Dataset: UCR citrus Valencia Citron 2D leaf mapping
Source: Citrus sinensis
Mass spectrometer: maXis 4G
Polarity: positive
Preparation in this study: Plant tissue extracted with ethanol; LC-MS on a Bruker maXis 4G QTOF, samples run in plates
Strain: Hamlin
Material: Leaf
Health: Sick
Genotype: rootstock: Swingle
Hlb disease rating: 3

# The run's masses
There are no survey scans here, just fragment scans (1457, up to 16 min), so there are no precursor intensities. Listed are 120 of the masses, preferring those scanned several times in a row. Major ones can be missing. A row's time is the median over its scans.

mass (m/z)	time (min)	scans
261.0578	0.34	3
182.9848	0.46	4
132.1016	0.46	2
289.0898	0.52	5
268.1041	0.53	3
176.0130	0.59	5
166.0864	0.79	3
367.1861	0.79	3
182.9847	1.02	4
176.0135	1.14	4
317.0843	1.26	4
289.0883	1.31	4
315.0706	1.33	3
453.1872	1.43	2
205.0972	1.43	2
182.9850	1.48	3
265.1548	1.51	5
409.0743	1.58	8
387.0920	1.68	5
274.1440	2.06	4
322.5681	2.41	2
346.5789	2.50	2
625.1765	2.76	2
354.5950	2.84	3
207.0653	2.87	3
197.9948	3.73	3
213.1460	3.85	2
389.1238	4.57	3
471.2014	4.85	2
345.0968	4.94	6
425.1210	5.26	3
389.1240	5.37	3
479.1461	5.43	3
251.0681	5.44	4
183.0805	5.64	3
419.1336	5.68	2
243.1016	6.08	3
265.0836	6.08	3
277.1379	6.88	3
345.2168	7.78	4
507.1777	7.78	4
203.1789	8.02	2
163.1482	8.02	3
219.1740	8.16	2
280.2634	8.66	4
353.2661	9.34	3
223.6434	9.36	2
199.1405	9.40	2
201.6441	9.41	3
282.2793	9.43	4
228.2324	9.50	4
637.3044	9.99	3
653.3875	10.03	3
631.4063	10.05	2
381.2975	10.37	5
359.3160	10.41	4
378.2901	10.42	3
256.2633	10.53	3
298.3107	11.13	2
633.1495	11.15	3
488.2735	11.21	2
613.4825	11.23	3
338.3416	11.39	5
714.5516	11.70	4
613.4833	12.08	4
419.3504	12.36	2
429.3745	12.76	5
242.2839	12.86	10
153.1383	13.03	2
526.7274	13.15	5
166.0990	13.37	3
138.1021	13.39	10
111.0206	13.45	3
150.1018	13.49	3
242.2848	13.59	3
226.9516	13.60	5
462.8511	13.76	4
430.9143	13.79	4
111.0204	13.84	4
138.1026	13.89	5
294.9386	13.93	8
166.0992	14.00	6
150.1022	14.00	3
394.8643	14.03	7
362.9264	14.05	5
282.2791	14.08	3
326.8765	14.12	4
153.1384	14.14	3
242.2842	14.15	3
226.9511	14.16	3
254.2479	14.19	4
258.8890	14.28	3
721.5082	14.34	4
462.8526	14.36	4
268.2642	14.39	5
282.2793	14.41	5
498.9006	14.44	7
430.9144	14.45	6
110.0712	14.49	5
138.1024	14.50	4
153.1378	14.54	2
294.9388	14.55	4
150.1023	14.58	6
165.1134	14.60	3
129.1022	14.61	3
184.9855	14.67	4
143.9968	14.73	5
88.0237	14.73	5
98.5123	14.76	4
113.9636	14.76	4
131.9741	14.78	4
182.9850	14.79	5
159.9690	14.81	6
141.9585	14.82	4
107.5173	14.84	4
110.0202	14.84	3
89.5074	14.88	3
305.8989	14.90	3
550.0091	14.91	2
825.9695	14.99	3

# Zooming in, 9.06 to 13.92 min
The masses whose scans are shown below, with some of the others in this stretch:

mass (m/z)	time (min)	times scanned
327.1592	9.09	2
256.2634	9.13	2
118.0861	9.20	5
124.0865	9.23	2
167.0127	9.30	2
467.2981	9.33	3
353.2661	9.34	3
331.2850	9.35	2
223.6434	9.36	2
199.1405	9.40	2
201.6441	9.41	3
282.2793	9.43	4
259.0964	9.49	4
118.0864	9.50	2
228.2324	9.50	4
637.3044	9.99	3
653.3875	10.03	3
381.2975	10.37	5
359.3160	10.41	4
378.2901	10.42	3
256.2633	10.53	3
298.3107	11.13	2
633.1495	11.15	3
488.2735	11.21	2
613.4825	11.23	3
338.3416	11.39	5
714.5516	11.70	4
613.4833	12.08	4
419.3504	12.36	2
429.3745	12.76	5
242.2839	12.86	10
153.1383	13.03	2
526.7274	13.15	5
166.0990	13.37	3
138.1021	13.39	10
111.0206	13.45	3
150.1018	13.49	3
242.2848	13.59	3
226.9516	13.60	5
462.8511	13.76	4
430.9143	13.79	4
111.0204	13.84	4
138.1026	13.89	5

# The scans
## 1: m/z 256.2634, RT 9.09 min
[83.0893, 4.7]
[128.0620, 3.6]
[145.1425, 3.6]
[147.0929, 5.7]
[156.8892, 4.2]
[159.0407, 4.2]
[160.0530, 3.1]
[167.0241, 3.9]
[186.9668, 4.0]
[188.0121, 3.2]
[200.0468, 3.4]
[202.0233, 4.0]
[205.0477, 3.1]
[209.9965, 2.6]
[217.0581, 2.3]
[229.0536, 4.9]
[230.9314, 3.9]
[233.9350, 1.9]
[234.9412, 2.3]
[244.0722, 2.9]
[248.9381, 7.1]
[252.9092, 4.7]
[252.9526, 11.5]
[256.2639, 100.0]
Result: Best ion formula, uncertain: C16H34NO+. A better scan would help confirm this.

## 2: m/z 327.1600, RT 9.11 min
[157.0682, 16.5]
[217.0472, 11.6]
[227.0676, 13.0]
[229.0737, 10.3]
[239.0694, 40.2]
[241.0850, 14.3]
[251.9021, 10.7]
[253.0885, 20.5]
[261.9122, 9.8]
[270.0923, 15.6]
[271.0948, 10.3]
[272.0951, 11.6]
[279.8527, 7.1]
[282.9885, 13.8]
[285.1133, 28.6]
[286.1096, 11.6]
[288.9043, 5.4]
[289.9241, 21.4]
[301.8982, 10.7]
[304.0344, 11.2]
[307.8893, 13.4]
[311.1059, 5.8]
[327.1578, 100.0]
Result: Losses from the precursor: C3H6 to 285.1133. Best ion formula, uncertain: C20H23O4+.

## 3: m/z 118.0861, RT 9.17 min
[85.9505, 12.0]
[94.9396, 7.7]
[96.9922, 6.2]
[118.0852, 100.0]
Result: Best ion formula, uncertain: C5H12NO2+.

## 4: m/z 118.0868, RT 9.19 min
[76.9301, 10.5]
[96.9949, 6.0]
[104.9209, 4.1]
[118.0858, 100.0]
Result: Best ion formula, uncertain: C5H12NO2+.

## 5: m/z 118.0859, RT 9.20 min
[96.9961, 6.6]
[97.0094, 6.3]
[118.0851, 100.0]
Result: Composition C5H12NO2+; not identified further. A better scan would help confirm this.

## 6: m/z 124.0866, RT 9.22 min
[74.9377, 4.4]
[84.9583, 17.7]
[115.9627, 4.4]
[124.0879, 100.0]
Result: Best ion formula, uncertain: C6H10N3+.

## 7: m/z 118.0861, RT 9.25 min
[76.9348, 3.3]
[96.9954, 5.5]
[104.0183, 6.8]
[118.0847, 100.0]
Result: Best ion formula, uncertain: C5H12NO2+.

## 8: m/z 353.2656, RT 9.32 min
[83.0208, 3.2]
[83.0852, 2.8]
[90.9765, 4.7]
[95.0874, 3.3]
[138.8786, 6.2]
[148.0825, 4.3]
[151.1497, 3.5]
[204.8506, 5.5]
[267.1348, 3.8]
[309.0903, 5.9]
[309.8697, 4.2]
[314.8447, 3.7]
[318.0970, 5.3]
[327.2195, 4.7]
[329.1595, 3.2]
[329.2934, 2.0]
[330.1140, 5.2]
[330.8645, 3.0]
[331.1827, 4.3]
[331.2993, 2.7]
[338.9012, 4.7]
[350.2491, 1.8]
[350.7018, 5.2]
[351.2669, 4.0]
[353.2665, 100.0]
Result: Composition C19H38NaO4+; not identified further. This ion alone may not settle the call.

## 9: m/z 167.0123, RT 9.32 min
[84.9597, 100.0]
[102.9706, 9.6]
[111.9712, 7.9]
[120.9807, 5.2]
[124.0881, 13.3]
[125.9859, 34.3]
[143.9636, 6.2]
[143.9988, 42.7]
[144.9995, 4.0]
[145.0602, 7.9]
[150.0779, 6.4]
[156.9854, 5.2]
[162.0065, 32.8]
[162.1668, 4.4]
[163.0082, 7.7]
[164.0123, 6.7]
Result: Likely inorganic or metal-containing ion. Confidence 0.80.

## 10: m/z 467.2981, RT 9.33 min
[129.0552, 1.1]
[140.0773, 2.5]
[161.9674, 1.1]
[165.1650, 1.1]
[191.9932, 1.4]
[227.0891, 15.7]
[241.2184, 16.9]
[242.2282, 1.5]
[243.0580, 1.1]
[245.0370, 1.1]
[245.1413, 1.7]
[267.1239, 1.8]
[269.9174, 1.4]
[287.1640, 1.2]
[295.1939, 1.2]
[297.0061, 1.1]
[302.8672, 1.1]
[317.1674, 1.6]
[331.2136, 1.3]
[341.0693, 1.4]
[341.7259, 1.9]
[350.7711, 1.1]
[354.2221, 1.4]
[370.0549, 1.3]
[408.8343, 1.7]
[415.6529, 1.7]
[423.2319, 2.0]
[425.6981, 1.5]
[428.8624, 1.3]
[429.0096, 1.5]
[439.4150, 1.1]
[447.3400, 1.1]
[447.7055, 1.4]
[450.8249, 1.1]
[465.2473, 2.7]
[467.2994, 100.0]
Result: Best ion formula, uncertain: C24H44NaO7+. This ion alone may not settle the call.

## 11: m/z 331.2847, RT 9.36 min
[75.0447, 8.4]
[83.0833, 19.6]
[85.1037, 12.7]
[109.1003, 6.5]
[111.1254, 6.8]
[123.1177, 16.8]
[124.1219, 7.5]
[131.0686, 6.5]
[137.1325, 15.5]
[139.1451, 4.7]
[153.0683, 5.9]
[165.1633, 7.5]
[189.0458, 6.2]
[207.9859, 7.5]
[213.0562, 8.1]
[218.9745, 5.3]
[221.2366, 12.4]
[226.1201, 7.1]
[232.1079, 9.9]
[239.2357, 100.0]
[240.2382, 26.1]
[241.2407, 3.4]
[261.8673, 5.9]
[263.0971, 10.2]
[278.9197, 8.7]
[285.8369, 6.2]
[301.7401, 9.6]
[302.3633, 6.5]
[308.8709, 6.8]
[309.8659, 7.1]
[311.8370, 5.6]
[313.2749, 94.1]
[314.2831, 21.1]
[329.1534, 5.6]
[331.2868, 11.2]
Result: Losses from the precursor: H2O to 313.2749. A weak lead: MG 16:0, C19H38O4, [M+H]+. Confidence 0.58.

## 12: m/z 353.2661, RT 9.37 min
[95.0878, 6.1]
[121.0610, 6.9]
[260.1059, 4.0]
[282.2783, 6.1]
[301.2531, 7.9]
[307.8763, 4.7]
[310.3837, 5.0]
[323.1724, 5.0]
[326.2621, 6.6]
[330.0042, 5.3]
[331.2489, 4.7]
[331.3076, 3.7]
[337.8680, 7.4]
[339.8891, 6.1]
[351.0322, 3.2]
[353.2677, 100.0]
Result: Appears at about the same time as scan 11, and the two masses fit one molecule, C19H38O4, as [M+H]+ there and [M+Na]+ here. The ion is then C19H38NaO4+.

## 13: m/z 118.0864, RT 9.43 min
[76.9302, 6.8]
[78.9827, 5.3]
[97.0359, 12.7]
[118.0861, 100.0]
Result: Best ion formula, uncertain: C5H12NO2+.

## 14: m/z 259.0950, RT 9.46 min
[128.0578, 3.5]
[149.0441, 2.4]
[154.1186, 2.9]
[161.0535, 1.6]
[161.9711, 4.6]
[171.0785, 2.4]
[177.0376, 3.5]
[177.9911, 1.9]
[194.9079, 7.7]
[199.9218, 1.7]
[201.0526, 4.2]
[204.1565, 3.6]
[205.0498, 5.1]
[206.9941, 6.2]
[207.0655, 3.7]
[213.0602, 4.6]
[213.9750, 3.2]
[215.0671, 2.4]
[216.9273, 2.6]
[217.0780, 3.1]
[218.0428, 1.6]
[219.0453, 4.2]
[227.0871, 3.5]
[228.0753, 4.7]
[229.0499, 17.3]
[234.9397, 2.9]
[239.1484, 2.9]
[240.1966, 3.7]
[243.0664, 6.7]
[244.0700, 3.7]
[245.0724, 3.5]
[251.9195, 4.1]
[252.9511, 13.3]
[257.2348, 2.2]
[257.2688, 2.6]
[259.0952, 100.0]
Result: Composition C15H15O4+; not identified further. A better scan would help confirm this.

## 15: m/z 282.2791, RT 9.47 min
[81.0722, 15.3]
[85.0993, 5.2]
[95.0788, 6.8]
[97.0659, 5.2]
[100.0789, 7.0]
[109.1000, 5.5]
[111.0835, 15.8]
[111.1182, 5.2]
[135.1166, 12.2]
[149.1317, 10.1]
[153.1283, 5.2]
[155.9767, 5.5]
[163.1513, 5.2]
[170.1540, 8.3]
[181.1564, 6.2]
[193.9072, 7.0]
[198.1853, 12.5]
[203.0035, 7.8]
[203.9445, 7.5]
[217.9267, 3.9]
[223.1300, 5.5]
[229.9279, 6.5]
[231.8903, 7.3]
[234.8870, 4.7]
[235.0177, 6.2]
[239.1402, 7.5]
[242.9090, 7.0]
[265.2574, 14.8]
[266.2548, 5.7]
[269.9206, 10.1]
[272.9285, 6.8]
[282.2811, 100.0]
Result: Best ion formula, uncertain: C18H36NO+.

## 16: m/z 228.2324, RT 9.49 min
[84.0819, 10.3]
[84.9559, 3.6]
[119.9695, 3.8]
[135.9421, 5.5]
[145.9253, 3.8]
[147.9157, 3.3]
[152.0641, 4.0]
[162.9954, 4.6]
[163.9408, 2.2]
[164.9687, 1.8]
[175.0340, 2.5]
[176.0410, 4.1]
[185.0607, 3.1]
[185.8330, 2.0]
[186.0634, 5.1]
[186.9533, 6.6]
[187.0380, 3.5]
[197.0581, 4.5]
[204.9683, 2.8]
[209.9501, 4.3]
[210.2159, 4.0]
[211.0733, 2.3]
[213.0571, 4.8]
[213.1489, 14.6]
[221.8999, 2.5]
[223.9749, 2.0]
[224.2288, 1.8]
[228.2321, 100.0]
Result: Best ion formula, uncertain: C14H30NO+. A better scan would help confirm this.

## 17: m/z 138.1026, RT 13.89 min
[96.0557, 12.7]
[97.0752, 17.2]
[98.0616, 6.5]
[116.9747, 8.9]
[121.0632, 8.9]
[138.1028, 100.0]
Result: Composition C7H12N3+; not identified further. Confidence 1.00.

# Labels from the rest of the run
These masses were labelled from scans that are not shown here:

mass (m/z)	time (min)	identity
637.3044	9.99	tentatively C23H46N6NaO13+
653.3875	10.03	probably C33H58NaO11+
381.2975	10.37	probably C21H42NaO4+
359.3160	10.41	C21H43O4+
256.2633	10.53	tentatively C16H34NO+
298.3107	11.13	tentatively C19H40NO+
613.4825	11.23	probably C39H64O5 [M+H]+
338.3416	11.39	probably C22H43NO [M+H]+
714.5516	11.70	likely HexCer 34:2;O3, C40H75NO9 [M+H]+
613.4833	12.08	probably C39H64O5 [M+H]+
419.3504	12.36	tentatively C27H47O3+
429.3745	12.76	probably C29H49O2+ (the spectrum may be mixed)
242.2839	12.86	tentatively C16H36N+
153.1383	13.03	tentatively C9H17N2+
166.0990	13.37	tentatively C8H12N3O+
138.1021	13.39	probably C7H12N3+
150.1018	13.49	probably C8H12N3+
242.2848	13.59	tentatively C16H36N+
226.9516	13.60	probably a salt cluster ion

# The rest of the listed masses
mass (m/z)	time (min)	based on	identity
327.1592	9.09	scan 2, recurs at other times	tentatively C20H23O4+ (perhaps background, or a peak's tail)
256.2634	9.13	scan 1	tentatively C16H34NO+
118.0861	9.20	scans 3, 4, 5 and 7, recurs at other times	tentatively C5H12NO2+ (perhaps background, or a peak's tail)
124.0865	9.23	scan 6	tentatively C6H10N3+
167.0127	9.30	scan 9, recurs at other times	probably an inorganic or metal-containing ion (perhaps background, or a peak's tail)
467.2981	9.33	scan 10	tentatively C24H44NaO7+
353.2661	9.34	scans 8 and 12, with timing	probably [M+Na]+ of the molecule that gives 331.2850 (tentatively MG 16:0)
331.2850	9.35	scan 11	tentatively MG 16:0, C19H38O4 [M+H]+
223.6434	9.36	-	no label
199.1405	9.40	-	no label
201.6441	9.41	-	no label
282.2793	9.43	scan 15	tentatively C18H36NO+
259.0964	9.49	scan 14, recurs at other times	probably C15H15O4+ (perhaps background, or a peak's tail)
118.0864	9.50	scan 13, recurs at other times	tentatively C5H12NO2+ (perhaps background, or a peak's tail)
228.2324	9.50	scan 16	tentatively C14H30NO+
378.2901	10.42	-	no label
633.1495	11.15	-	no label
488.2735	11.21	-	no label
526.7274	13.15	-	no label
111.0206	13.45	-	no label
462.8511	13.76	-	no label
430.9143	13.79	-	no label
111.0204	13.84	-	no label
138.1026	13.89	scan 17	C7H12N3+

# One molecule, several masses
- At 9.35 min, 2 masses probably come from one molecule, tentatively MG 16:0 (C19H38O4): 331.2850 [M+H]+ and 353.2661 [M+Na]+.